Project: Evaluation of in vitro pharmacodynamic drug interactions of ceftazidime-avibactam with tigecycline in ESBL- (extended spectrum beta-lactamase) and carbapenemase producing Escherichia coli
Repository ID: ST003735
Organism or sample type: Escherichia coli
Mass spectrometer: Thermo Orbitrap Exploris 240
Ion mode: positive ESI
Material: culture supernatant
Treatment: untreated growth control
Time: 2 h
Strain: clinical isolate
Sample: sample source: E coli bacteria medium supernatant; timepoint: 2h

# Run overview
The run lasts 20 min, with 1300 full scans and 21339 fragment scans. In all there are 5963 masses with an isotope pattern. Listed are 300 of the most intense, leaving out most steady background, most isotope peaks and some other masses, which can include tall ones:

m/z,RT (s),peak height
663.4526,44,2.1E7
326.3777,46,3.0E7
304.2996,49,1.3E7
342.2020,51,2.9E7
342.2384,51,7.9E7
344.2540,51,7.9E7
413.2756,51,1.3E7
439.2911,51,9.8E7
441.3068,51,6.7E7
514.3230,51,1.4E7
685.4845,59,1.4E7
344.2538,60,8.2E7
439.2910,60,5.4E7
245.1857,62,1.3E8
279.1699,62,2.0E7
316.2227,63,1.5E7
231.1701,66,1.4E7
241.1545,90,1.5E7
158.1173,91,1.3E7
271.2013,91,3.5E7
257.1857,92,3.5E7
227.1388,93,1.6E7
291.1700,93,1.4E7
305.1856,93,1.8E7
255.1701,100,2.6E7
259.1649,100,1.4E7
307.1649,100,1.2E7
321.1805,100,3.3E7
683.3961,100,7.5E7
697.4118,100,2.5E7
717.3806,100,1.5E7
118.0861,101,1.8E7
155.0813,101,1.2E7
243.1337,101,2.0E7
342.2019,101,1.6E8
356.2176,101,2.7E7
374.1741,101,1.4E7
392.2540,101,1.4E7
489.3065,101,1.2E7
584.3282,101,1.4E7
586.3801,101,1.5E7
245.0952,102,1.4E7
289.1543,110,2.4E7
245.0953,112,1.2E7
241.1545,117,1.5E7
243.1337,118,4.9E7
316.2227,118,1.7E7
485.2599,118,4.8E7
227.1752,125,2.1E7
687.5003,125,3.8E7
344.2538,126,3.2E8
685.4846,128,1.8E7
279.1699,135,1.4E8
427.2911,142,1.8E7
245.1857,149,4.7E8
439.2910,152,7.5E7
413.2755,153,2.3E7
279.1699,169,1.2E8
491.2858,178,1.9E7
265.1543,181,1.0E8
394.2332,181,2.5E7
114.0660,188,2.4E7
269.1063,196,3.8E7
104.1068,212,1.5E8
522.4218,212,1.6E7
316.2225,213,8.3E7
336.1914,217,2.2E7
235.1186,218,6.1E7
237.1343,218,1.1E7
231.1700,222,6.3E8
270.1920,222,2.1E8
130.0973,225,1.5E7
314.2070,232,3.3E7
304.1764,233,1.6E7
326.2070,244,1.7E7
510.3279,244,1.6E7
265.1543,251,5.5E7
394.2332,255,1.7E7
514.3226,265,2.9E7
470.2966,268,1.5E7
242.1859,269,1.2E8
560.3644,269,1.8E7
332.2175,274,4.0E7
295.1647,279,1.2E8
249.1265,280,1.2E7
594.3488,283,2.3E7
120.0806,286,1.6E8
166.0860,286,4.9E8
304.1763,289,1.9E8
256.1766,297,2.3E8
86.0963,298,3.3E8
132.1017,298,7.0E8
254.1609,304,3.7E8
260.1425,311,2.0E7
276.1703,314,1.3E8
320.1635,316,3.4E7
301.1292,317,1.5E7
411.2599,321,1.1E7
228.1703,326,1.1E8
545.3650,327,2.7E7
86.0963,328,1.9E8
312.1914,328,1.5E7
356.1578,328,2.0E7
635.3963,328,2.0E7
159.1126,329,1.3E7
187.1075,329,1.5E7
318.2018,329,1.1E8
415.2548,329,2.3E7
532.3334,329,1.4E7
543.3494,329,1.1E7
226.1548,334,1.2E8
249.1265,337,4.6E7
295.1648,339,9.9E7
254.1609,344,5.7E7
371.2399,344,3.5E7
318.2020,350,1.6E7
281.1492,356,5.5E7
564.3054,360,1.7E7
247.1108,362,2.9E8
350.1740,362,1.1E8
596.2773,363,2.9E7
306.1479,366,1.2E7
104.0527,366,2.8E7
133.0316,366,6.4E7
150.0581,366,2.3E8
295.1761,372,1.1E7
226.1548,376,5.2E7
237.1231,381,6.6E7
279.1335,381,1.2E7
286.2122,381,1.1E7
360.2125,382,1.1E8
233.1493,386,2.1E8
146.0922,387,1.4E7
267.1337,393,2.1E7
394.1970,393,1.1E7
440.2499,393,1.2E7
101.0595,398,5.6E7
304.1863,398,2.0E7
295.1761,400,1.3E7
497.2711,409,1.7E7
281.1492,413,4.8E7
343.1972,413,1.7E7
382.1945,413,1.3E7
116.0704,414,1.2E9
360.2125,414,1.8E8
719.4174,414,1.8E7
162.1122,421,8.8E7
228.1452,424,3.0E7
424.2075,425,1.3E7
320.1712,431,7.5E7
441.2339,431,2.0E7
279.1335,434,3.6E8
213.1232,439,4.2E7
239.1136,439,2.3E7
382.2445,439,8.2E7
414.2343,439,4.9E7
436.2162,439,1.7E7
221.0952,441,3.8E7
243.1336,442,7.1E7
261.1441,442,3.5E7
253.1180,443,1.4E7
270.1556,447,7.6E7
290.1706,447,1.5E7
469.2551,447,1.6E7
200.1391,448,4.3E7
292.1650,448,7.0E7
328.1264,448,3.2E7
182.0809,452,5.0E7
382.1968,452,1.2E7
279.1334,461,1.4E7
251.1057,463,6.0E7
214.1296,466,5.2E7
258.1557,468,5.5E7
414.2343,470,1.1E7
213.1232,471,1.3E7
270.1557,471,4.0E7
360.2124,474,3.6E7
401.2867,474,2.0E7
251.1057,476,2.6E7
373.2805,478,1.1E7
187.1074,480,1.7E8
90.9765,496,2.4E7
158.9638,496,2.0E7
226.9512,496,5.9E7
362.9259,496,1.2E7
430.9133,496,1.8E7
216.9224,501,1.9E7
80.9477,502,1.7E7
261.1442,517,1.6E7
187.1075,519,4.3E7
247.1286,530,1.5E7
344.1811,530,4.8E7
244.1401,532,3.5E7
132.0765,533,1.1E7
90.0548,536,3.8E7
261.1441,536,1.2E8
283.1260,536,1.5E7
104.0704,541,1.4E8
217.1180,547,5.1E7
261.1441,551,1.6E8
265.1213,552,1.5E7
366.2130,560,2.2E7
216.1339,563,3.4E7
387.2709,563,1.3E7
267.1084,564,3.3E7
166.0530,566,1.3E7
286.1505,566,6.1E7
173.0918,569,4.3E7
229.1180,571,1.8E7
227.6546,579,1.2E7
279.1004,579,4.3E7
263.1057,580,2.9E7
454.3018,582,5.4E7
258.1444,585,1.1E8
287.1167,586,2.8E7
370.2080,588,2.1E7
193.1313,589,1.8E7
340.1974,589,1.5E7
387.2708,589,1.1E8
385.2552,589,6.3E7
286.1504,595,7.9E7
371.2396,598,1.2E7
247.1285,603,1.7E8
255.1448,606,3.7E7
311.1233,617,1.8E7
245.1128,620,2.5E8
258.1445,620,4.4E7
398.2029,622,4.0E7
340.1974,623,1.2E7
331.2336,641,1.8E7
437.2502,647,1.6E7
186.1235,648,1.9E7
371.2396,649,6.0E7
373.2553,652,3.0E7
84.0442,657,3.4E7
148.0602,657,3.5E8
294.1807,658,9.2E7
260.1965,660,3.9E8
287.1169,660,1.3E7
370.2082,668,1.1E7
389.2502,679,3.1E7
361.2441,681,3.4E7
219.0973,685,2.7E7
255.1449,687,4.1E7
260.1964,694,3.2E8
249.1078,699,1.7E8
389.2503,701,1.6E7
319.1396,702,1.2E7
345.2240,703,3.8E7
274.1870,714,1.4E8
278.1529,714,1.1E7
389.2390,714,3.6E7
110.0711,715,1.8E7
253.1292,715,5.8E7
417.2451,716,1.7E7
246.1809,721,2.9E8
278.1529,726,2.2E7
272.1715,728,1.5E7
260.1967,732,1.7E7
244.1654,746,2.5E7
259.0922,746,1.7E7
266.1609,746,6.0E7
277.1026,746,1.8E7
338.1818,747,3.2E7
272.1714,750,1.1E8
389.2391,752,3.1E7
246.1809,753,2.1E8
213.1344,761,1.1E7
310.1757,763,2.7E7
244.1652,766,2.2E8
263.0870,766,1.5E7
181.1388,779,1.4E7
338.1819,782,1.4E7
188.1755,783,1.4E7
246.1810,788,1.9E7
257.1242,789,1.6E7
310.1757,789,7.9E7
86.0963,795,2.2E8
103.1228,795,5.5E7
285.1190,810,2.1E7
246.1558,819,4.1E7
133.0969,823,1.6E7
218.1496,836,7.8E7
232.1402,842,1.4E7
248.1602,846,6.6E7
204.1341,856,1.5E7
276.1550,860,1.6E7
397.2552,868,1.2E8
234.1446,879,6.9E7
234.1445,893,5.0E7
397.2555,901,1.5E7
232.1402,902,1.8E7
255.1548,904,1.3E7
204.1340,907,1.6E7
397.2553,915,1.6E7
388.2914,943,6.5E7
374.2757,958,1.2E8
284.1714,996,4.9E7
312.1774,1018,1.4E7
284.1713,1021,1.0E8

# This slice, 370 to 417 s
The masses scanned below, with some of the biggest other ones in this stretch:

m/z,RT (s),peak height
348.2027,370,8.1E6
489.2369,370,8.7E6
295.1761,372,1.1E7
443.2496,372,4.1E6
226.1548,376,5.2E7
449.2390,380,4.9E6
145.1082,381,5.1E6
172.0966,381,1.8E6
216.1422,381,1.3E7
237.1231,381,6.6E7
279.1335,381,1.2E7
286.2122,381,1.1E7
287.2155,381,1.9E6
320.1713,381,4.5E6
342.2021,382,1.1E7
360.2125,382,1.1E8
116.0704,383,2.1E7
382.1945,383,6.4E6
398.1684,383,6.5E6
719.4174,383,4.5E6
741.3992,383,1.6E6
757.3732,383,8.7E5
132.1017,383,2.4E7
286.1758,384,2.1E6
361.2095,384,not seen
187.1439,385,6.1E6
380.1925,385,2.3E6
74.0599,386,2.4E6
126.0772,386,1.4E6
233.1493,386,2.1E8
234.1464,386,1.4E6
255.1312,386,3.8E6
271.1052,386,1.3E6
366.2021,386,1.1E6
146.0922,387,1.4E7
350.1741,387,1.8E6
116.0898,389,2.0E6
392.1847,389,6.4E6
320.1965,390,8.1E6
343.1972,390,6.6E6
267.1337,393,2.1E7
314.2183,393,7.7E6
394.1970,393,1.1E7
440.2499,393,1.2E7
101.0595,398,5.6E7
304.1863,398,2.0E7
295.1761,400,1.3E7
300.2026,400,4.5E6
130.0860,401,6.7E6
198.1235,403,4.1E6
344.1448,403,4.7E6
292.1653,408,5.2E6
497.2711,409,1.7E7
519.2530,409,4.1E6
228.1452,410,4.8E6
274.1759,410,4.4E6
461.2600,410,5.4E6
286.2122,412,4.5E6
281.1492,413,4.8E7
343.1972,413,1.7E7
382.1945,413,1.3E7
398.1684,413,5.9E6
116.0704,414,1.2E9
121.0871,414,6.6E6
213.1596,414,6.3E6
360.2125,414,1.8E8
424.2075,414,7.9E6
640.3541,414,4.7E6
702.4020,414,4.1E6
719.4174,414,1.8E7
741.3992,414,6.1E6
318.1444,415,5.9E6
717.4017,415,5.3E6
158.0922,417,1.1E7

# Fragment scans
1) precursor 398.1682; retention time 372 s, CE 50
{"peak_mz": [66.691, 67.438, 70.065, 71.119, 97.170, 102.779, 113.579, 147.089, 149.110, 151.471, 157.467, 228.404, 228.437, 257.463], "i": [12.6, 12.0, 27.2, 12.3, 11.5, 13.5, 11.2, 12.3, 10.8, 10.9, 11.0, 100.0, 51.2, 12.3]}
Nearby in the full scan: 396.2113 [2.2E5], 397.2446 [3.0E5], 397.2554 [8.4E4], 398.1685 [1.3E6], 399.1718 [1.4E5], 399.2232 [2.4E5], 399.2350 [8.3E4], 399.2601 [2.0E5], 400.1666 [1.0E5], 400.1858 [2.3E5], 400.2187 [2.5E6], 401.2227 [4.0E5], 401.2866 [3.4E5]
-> The ion is C16H29KN3O6+. This ion alone may not settle the call. Much of the strong signal is not assigned to this ion.

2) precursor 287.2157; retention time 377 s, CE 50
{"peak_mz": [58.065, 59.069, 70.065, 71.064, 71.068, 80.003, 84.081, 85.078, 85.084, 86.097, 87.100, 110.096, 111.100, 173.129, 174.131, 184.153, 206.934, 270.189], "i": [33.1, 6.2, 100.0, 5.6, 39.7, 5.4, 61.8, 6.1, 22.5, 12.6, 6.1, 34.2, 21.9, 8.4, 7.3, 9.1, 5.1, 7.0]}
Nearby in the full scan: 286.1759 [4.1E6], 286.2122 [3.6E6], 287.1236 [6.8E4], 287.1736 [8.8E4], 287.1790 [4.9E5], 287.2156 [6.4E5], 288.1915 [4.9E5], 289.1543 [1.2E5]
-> Ion C14H28N3O3+, likely [M+H]+ of C14H27N3O3; structure open. Confidence 0.90. Likely class: Carboxylic acids and derivatives. What was isolated is the M+1 isotope of that ion. The spectrum may be mixed.

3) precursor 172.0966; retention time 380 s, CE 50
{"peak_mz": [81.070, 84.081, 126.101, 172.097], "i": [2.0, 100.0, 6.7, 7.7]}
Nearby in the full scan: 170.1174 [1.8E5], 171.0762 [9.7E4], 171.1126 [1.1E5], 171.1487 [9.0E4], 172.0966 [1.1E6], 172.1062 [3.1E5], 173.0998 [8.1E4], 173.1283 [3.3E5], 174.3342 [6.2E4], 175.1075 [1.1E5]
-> Ion C8H14NO3+, likely [M+H]+ of C8H13NO3; structure open. Confidence 0.88.
Peak formulas, by exact mass: 84.081 C5H10N+; 172.097 C8H14NO3+ precursor

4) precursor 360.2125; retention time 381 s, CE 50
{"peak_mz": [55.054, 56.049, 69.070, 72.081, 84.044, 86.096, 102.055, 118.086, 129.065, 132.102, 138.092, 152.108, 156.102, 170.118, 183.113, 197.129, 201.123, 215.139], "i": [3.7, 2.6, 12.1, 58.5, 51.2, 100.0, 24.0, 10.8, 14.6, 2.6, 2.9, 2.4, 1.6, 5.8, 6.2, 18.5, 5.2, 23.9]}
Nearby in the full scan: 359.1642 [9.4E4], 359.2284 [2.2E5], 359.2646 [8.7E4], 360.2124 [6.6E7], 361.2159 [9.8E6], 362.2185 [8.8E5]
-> Comes out with scan 1, and together they fit one molecule, C16H29N3O6, as [M+K]+ there and [M+H]+ here. Tentatively Glu-Val-Leu, CC(C)CC(NC(=O)C(NC(=O)C(N)CCC(=O)O)C(C)C)C(=O)O or a related isomer (C16H29N3O6, [M+H]+). Confidence 0.52. Likely class: Polypeptides.
Peak formulas, by exact mass: 69.070 C5H9+; 72.081 C4H10N+; 84.044 C4H6NO+; 86.096 C5H12N+; 102.055 C4H8NO2+; 118.086 C5H12NO2+; 129.065 C5H9N2O2+; 170.118 C9H16NO2+; 183.113 C9H15N2O2+; 197.129 C10H17N2O2+; 201.123 C9H17N2O3+; 215.139 C10H19N2O3+

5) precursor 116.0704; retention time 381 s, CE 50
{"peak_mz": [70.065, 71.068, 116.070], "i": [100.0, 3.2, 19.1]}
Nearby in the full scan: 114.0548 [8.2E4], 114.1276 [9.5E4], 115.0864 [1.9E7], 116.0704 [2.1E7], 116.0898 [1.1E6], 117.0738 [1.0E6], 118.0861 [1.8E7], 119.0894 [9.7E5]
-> The ion is C5H10NO2+. Confidence 1.00. Likely class: Carboxylic acids and derivatives. Possibly formed in the source.
Peak formulas, by exact mass: 70.065 C4H8N+; 116.070 C5H10NO2+ precursor

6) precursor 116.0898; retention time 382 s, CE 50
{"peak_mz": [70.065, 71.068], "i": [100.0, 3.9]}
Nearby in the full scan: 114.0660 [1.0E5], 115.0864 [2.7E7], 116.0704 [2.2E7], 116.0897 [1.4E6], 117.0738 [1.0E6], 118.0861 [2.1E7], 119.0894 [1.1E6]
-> The ion is C5H11N2O+. Confidence 0.98. Likely class: Carboxylic acids and derivatives. What was isolated is the M+1 isotope of that ion. The spectrum may be mixed.

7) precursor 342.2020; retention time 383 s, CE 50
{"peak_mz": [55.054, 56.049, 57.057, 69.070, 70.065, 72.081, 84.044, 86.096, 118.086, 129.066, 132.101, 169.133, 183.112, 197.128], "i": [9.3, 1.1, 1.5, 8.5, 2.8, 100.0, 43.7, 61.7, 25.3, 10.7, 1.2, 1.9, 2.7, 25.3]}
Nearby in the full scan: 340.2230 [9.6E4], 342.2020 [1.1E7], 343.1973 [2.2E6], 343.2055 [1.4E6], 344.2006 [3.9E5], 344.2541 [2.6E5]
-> Elutes with scan 4, and the two masses fit one molecule, C16H29N3O6, as [M+H]+ there and [M+H-H2O]+ here. The ion is then C16H28N3O5+.
Peak formulas, by exact mass: 55.054 C4H7+; 69.070 C5H9+; 72.081 C4H10N+; 84.044 C4H6NO+; 86.096 C5H12N+; 118.086 C5H12NO2+; 129.066 C5H9N2O2+; 197.128 C10H17N2O2+
Chance of each structure: Glu-Ile-Val, CCC(C)C(NC(=O)C(N)CCC(=O)O)C(=O)NC(C(=O)O)C(C)C as [M+H-H2O]+, p=11%; CCC(C)C(NC(=O)C1CCC(=O)N1)C(=O)NC(C(=O)O)C(C)C as [M+H]+ (in silico), p=9%; something else, p=80%

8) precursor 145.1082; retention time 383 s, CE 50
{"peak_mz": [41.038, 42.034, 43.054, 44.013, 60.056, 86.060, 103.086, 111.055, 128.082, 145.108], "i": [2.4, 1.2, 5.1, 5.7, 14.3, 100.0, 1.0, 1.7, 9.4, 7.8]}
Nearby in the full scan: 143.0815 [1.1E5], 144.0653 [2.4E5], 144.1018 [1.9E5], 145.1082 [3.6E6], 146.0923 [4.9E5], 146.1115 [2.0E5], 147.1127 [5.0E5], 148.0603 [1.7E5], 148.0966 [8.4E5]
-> Likely 4-guanidinobutanamide, NC(=O)CCCN=C(N)N (C5H12N4O, [M+H]+). Confidence 0.82.
Peak formulas, by exact mass: 43.054 C3H7+; 44.013 CH2NO+; 86.060 C4H8NO+; 128.082 C5H10N3O+; 145.108 C5H13N4O+ precursor
Chance of each structure for C5H12N4O [M+H]+: 4-guanidinobutanamide, NC(=O)CCCN=C(N)N, p=82%; something else, p=18%

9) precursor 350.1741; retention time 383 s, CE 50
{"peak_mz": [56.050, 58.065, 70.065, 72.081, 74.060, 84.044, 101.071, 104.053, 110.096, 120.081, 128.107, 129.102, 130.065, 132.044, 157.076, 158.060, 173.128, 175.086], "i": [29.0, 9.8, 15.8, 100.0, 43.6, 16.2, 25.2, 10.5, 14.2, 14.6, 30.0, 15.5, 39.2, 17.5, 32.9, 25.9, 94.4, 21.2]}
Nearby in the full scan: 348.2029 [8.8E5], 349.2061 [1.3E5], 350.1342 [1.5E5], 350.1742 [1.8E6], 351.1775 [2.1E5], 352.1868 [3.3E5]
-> Ion C14H28N3O5S+, likely [M+H]+ of C14H27N3O5S; structure open. Confidence 0.99. Likely class: Carboxylic acids and derivatives.
Peak formulas, by exact mass: 56.050 C3H6N+; 58.065 C3H8N+; 70.065 C4H8N+; 72.081 C4H10N+; 74.060 C3H8NO+; 84.044 C4H6NO+; 101.071 C4H9N2O+; 104.053 C4H10NS+; 110.096 C7H12N+; 120.081 C8H10N+; 128.107 C7H14NO+; 129.102 C6H13N2O+; 130.065 C9H8N+; 132.044 C8H6NO+; 157.076 C10H9N2+; 158.060 C10H8NO+; 173.128 C8H17N2O2+; 175.086 C10H11N2O+
Chance of each structure for C14H27N3O5S [M+H]+: Thr-Val-Met, CSCCC(NC(=O)C(NC(=O)C(N)C(C)O)C(C)C)C(=O)O, p=49%; Val-Thr-Met, CSCCC(NC(=O)C(NC(=O)C(N)C(C)C)C(C)O)C(=O)O, p=3%; something else, p=48%

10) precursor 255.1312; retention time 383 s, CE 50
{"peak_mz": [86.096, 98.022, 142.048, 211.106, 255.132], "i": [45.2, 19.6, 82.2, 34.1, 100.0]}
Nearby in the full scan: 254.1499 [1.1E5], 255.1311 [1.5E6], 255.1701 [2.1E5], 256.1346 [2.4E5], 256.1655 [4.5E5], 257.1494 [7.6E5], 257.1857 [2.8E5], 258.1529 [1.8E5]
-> Ion C10H20N2NaO4+, likely [M+Na]+ of C10H20N2O4; structure open. Confidence 0.99. Likely class: Carboxylic acids and derivatives.
Peak formulas, by exact mass: 86.096 C5H12N+; 98.022 C2H5NNaO2+; 142.048 C4H9NNaO3+; 211.106 C8H16N2NaO3+; 255.132 C10H20N2NaO4+ precursor

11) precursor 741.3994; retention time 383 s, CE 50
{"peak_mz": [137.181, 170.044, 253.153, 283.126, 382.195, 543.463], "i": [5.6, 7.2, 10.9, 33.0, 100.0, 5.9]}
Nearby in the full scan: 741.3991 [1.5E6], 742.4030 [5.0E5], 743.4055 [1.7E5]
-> Appears at about the same time as scan 4, and together they fit one molecule, C16H29N3O6, as [M+H]+ there and [2M+Na]+ here. So this ion is probably C32H58N6NaO12+.
Peak formulas, by exact mass: 253.153 C11H19N5O2+•; 283.126 C11H20N2NaO5+; 382.195 C16H29N3NaO6+

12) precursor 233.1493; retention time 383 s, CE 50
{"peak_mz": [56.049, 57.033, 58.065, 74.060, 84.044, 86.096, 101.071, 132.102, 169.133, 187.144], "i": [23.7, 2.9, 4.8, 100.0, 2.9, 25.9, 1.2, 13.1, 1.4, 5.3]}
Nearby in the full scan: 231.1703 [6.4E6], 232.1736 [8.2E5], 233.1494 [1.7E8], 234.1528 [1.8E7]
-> Elutes with scan 10, and the two masses fit one molecule, C10H20N2O4, as [M+Na]+ there and [M+H]+ here. That would make the ion C10H21N2O4+.
Peak formulas, by exact mass: 56.049 C3H6N+; 58.065 C3H8N+; 74.060 C3H8NO+; 86.096 C5H12N+; 132.102 C6H14NO2+; 187.144 C9H19N2O2+

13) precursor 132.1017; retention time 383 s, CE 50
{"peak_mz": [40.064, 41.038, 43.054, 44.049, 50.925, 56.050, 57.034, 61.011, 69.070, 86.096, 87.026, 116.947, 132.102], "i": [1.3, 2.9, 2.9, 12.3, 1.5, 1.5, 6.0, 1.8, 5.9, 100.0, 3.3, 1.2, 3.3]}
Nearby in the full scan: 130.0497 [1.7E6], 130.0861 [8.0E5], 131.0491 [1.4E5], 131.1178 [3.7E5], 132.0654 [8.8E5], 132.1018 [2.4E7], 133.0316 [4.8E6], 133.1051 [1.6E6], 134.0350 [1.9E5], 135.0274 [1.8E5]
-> C6H13NO2, [M+H]+: Leucine or an isomer (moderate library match). CC(C)CC(N)C(=O)O Could also be Norleucine (CCCCC(N)C(=O)O). Compound class: Carboxylic acids and derivatives.
Peak formulas, by exact mass: 41.038 C3H5+; 43.054 C3H7+; 44.049 C2H6N+; 69.070 C5H9+; 86.096 C5H12N+; 132.102 C6H14NO2+ precursor

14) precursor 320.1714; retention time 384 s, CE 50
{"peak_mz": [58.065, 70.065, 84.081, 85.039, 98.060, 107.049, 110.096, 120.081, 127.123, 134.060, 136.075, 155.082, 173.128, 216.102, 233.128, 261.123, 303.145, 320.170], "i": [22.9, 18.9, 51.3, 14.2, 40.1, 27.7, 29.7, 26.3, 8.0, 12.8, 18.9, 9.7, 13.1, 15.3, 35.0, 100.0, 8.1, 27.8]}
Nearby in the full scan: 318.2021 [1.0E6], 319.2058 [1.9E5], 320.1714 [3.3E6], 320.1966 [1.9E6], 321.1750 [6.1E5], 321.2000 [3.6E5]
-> Tentatively N=C(N)NCCCC1NC(=O)C(Cc2ccc(O)cc2)NC1=O or a related isomer (C15H21N5O3, [M+H]+). Confidence 0.50.
Peak formulas, by exact mass: 58.065 C3H8N+; 70.065 C4H8N+; 84.081 C5H10N+; 85.039 C3H5N2O+; 98.060 C5H8NO+; 107.049 C7H7O+; 110.096 C7H12N+; 120.081 C8H10N+; 127.123 C7H15N2+; 134.060 C8H8NO+; 136.075 C8H10NO+; 155.082 C7H11N2O2+; 173.128 C8H17N2O2+; 216.102 C13H14NO2+; 233.128 C13H17N2O2+; 261.123 C14H17N2O3+; 303.145 C15H19N4O3+; 320.170 C15H22N5O3+ precursor
Chance of each structure for C15H21N5O3 [M+H]+: N=C(N)NCCCC1NC(=O)C(Cc2ccc(O)cc2)NC1=O, p=30%; something else, p=70%

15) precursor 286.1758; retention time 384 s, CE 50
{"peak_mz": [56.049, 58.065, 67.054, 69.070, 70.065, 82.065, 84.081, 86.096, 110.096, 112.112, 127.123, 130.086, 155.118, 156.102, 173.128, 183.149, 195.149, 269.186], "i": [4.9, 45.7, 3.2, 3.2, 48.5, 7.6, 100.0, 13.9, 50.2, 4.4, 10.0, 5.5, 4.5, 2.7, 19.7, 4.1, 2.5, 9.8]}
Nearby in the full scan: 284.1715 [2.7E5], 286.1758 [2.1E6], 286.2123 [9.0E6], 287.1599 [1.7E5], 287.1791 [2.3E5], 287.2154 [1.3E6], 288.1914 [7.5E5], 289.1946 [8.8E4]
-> The ion is C13H24N3O4+. Possibly formed in the source. Confidence 0.99.
Peak formulas, by exact mass: 56.049 C3H6N+; 58.065 C3H8N+; 70.065 C4H8N+; 82.065 C5H8N+; 84.081 C5H10N+; 86.096 C5H12N+; 110.096 C7H12N+; 112.112 C7H14N+; 127.123 C7H15N2+; 130.086 C6H12NO2+; 155.118 C8H15N2O+; 173.128 C8H17N2O2+; 183.149 C10H19N2O+

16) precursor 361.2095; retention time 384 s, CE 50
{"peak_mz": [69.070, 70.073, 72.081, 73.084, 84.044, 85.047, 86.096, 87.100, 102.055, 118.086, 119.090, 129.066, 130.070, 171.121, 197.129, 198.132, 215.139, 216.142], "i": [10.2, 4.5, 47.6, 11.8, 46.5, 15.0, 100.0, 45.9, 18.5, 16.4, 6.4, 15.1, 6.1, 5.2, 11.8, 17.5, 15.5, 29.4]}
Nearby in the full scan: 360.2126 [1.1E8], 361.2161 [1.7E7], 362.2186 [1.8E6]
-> Low-mass fragments fit 129.066 C5H9N2O2+, 118.086 C5H12NO2+, 102.055 C4H8NO2+, 86.096 C5H12N+, 84.044 C4H6NO+, 72.081 C4H10N+, 69.070 C5H9+. No confident formula. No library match.

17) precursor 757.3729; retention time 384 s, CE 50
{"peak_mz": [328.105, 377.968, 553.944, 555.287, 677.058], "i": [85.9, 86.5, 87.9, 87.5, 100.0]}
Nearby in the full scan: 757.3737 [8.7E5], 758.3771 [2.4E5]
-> Ion formula probably C32H58KN6O12+. This ion alone may not settle the call. Confidence 0.89.
Peak formulas, by exact mass: 377.968 C7H7KN4O12+•; 555.287 C22H43N4O12+

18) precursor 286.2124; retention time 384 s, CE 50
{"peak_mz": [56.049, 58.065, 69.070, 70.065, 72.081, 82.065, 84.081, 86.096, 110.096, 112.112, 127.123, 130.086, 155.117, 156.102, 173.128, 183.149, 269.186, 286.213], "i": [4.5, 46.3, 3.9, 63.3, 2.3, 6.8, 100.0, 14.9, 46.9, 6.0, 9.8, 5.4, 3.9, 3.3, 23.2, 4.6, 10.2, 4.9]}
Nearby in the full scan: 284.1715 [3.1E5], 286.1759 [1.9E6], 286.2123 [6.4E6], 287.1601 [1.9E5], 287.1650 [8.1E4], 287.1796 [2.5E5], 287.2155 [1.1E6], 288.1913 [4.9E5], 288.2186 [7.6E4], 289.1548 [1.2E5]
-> Ion formula probably C14H28N3O3+. Confidence 0.82. Likely class: Carboxylic acids and derivatives.
Peak formulas, by exact mass: 56.049 C3H6N+; 58.065 C3H8N+; 70.065 C4H8N+; 82.065 C5H8N+; 84.081 C5H10N+; 86.096 C5H12N+; 110.096 C7H12N+; 112.112 C7H14N+; 127.123 C7H15N2+; 130.086 C6H12NO2+; 173.128 C8H17N2O2+; 183.149 C10H19N2O+; 269.186 C14H25N2O3+; 286.213 C14H28N3O3+ precursor

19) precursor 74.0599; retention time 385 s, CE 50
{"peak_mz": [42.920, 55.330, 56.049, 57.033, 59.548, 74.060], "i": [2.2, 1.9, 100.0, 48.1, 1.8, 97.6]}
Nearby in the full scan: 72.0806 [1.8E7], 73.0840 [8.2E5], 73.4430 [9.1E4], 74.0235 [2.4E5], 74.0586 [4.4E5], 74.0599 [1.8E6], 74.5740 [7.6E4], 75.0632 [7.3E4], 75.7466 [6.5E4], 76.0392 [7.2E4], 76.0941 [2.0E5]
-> The ion is C3H8NO+. Possibly formed in the source. Confidence 1.00.
Peak formulas, by exact mass: 56.049 C3H6N+; 57.033 C3H5O+; 74.060 C3H8NO+ precursor

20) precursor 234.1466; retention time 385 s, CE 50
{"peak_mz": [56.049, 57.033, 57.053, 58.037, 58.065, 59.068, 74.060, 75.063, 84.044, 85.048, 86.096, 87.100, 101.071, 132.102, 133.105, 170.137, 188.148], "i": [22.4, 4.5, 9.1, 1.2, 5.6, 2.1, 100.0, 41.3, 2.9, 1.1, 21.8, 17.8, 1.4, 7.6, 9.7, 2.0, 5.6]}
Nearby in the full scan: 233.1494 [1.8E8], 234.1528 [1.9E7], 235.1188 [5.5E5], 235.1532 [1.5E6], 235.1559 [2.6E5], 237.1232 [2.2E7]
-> Low-mass fragments fit 132.102 C6H14NO2+, 86.096 C5H12N+, 74.060 C3H8NO+, 58.065 C3H8N+, 56.049 C3H6N+. No confident formula. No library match. The spectrum may be mixed.

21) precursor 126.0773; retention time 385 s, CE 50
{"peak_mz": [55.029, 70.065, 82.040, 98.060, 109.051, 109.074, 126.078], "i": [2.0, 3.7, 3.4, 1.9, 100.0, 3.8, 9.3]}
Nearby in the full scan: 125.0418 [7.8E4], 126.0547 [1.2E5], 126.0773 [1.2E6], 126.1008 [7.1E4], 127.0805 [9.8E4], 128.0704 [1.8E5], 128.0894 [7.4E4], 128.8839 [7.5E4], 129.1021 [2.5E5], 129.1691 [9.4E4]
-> Ion C4H8N5+, likely [M+H]+ of C4H7N5; structure open. Confidence 0.86. Likely class: Azoles.
Peak formulas, by exact mass: 109.051 C4H5N4+; 126.078 C4H8N5+ precursor
Chance of each structure for C4H7N5 [M+H]+: 4-amino-1H-imidazole-5-carboximidamide, N=C(N)c1[nH]cnc1N, p=45%; something else, p=55%

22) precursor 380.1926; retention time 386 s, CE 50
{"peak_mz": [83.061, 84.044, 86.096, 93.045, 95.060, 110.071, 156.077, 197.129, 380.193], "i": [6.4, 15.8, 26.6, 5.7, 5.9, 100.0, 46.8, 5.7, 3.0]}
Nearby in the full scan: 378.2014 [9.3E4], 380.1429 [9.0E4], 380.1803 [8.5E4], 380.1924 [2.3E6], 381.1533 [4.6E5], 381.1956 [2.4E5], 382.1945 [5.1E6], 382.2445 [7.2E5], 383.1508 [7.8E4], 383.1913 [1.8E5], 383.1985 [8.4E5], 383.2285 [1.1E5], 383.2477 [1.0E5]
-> Ion formula probably C17H26N5O5+. Confidence 0.84.
Peak formulas, by exact mass: 83.061 C4H7N2+; 84.044 C4H6NO+; 86.096 C5H12N+; 93.045 C5H5N2+; 95.060 C5H7N2+; 110.071 C5H8N3+; 156.077 C6H10N3O2+; 197.129 C10H17N2O2+; 380.193 C17H26N5O5+ precursor

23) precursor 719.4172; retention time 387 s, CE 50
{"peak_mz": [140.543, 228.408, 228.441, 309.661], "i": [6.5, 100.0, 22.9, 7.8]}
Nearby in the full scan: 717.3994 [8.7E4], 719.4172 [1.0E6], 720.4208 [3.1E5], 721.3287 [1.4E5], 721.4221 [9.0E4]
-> Elutes with scan 17, and together they fit one molecule, C32H58N6O12, as [M+K]+ there and [M+H]+ here. So this ion is probably C32H59N6O12+.

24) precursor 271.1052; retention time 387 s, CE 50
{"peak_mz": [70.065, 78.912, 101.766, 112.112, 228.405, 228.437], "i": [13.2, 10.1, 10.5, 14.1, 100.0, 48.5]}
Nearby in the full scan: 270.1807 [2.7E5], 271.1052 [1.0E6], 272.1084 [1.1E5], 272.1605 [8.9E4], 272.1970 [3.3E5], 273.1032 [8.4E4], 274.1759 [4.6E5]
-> Appears at about the same time as scan 10, and together they fit one molecule, C10H20N2O4, as [M+Na]+ there and [M+K]+ here. The ion is then C10H20KN2O4+.

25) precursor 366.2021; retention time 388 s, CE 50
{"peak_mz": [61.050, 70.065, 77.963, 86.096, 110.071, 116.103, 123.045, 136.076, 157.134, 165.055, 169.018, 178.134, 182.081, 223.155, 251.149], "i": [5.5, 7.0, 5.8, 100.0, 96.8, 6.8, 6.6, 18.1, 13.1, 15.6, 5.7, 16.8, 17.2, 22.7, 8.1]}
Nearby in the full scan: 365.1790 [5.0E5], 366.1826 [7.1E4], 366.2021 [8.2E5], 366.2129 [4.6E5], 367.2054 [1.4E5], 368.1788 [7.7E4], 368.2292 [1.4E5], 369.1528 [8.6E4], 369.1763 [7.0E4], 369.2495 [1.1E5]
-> Ion C18H28N3O5+, likely [M+H]+ of C18H27N3O5; structure open. Confidence 1.00. Likely class: Polypeptides.
Peak formulas, by exact mass: 70.065 C4H8N+; 86.096 C5H12N+; 110.071 C5H8N3+; 123.045 C7H7O2+; 136.076 C8H10NO+; 157.134 C8H17N2O+; 165.055 C9H9O3+; 178.134 C10H16N3+; 182.081 C9H12NO3+
Chance of each structure for C18H27N3O5 [M+H]+: Leu-Ala-Tyr, CC(C)CC(N)C(=O)NC(C)C(=O)NC(Cc1ccc(O)cc1)C(=O)O, p=16%; Ile-Ala-Tyr, CCC(C)C(N)C(=O)NC(C)C(=O)NC(Cc1ccc(O)cc1)C(=O)O, p=10%; something else, p=74%

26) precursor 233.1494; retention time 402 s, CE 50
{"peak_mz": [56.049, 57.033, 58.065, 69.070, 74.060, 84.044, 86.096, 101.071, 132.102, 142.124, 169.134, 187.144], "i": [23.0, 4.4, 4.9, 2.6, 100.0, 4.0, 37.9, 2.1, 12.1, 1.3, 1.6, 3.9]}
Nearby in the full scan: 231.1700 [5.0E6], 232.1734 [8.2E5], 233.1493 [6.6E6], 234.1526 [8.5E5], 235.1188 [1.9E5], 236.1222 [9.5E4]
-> This mass peaks at the same time as that of scan 10, and the two masses fit one molecule, C10H20N2O4, as [M+Na]+ there and [M+H]+ here. That would make the ion C10H21N2O4+.
Peak formulas, by exact mass: 56.049 C3H6N+; 57.033 C3H5O+; 58.065 C3H8N+; 74.060 C3H8NO+; 86.096 C5H12N+; 132.102 C6H14NO2+

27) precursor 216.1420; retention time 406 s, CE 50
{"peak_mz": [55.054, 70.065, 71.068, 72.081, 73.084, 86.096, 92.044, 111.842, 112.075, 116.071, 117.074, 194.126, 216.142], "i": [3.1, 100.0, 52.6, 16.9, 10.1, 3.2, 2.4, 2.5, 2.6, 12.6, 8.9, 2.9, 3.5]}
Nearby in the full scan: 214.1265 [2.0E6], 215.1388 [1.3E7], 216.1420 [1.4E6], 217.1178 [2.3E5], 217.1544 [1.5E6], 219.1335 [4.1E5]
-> Ion C10H19N2O3+, likely [M+H]+ of C10H18N2O3; structure open. Confidence 0.93. Likely class: Carboxylic acids and derivatives. What was isolated is the M+1 isotope of that ion.

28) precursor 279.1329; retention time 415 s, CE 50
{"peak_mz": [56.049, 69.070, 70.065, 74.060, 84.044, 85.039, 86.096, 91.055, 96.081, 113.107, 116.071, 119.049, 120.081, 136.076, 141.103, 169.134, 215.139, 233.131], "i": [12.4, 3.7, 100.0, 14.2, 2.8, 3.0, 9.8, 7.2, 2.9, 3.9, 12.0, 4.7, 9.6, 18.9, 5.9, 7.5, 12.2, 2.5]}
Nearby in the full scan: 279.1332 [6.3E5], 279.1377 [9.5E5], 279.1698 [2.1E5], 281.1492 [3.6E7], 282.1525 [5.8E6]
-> Ion C14H19N2O4+, likely [M+H]+ of C14H18N2O4; structure open. Confidence 0.97. Likely class: Carboxylic acids and derivatives.
Peak formulas, by exact mass: 56.049 C3H6N+; 70.065 C4H8N+; 74.060 C3H8NO+; 86.096 C5H12N+; 91.055 C7H7+; 116.071 C5H10NO2+; 119.049 C8H7O+; 120.081 C8H10N+; 136.076 C8H10NO+; 141.103 C7H13N2O+

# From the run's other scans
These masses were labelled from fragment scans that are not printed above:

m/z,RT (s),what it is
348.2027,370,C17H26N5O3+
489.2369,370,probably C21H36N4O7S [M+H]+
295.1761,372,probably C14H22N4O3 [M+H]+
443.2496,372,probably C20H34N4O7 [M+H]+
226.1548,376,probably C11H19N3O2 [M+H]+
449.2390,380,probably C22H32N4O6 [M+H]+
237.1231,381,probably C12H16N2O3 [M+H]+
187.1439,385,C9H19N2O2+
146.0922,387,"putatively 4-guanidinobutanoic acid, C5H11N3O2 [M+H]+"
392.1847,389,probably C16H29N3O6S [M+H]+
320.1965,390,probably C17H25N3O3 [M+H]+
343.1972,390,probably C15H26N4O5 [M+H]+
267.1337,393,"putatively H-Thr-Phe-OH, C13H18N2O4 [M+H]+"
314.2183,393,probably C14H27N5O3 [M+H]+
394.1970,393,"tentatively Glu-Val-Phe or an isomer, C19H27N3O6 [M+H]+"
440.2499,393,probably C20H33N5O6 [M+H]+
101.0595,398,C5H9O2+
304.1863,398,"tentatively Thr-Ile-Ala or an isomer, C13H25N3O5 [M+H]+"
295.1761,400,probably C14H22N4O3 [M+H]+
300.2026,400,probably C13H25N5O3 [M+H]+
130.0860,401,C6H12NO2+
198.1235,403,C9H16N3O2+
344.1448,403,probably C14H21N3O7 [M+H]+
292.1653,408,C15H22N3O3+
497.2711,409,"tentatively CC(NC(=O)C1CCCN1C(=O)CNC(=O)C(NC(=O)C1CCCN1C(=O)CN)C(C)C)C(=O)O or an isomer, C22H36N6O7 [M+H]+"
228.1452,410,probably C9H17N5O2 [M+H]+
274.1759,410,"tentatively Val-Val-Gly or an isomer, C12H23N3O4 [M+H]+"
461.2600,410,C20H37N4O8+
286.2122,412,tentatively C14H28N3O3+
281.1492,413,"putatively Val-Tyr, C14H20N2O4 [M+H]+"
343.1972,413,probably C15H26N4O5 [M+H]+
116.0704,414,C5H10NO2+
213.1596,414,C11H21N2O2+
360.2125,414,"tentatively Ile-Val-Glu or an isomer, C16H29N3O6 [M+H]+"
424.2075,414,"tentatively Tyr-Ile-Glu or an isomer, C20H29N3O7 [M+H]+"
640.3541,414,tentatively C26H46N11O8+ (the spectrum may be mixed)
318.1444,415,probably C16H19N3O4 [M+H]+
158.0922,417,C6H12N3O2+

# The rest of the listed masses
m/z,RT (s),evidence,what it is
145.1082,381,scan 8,"likely 4-guanidinobutanamide, C5H12N4O [M+H]+"
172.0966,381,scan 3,probably C8H13NO3 [M+H]+
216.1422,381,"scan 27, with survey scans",probably an isotope peak of 215.1388
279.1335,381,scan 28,probably C14H18N2O4 [M+H]+
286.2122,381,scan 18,tentatively C14H28N3O3+
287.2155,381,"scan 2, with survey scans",probably an isotope peak of 286.2122
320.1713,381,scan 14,"tentatively N=C(N)NCCCC1NC(=O)C(Cc2ccc(O)cc2)NC1=O or an isomer, C15H21N5O3 [M+H]+"
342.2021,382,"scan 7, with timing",probably [M+H-H2O]+ of the molecule that gives 360.2125 (tentatively Glu-Val-Leu or an isomer)
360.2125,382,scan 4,"tentatively Glu-Val-Leu or an isomer, C16H29N3O6 [M+H]+"
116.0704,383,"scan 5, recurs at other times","C5H10NO2+ (perhaps background, or a peak's tail)"
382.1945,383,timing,probably [M+Na]+ of the molecule that gives 360.2125 (tentatively Glu-Val-Leu or an isomer)
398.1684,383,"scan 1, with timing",probably [M+K]+ of the molecule that gives 360.2125 (tentatively Glu-Val-Leu or an isomer)
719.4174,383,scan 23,"probably C32H59N6O12+ (the spectrum may be mixed), which with 757.3732 fits [M+H]+ of C32H58N6O12"
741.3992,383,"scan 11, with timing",probably [2M+Na]+ of the molecule that gives 360.2125 (tentatively Glu-Val-Leu or an isomer)
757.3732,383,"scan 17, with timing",probably [M+K]+ of the molecule that gives 719.4174 (C32H58N6O12)
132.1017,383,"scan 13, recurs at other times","tentatively Leucine or an isomer, C6H13NO2 [M+H]+ (perhaps background, or a peak's tail)"
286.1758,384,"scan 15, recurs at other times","C13H24N3O4+ (perhaps background, or a peak's tail)"
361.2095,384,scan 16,not assigned
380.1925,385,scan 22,tentatively C17H26N5O5+
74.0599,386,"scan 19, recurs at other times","C3H8NO+ (perhaps background, or a peak's tail)"
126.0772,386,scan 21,probably C4H7N5 [M+H]+
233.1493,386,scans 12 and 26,probably C10H20N2O4 [M+H]+
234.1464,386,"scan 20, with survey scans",probably an isotope peak of 233.1493
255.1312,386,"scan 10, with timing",probably [M+Na]+ of the molecule that gives 233.1493 (C10H20N2O4)
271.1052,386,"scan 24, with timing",probably [M+K]+ of the molecule that gives 233.1493 (C10H20N2O4)
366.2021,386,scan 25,probably C18H27N3O5 [M+H]+
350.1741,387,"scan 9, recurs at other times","probably C14H27N3O5S [M+H]+ (perhaps background, or a peak's tail)"
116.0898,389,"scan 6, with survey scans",probably an isotope peak of 115.0864
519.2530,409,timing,probably [M+Na]+ of the molecule that gives 497.2711 (C22H36N6O7)
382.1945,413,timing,probably [M+Na]+ of the molecule that gives 360.2125 (tentatively Ile-Val-Glu or an isomer)
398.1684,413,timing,probably [M+K]+ of the molecule that gives 360.2125 (tentatively Ile-Val-Glu or an isomer)
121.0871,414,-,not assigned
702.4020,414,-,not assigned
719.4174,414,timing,probably [2M+H]+ of the molecule that gives 360.2125 (tentatively Ile-Val-Glu or an isomer)
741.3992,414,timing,probably [2M+Na]+ of the molecule that gives 360.2125 (tentatively Ile-Val-Glu or an isomer)
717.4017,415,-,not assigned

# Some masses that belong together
- At 382 s, 5 masses probably come from one molecule, tentatively Glu-Val-Leu or an isomer (C16H29N3O6): 360.2125 [M+H]+, 382.1945 [M+Na]+, 398.1684 [M+K]+, 342.2021 [M+H-H2O]+ and 741.3992 [2M+Na]+.
- At 383 s, 2 masses probably come from one molecule, C32H58N6O12: 719.4174 [M+H]+ and 757.3732 [M+K]+.
- At 386 s, 3 masses probably come from one molecule, C10H20N2O4: 233.1493 [M+H]+, 255.1312 [M+Na]+ and 271.1052 [M+K]+.
- At 409 s, 2 masses probably come from one molecule, tentatively CC(NC(=O)C1CCCN1C(=O)CNC(=O)C(NC(=O)C1CCCN1C(=O)CN)C(C)C)C(=O)O or an isomer (C22H36N6O7): 497.2711 [M+H]+ and 519.2530 [M+Na]+.
- At 414 s, 5 masses probably come from one molecule, tentatively Ile-Val-Glu or an isomer (C16H29N3O6): 360.2125 [M+H]+, 382.1945 [M+Na]+, 398.1684 [M+K]+, 719.4174 [2M+H]+ and 741.3992 [2M+Na]+.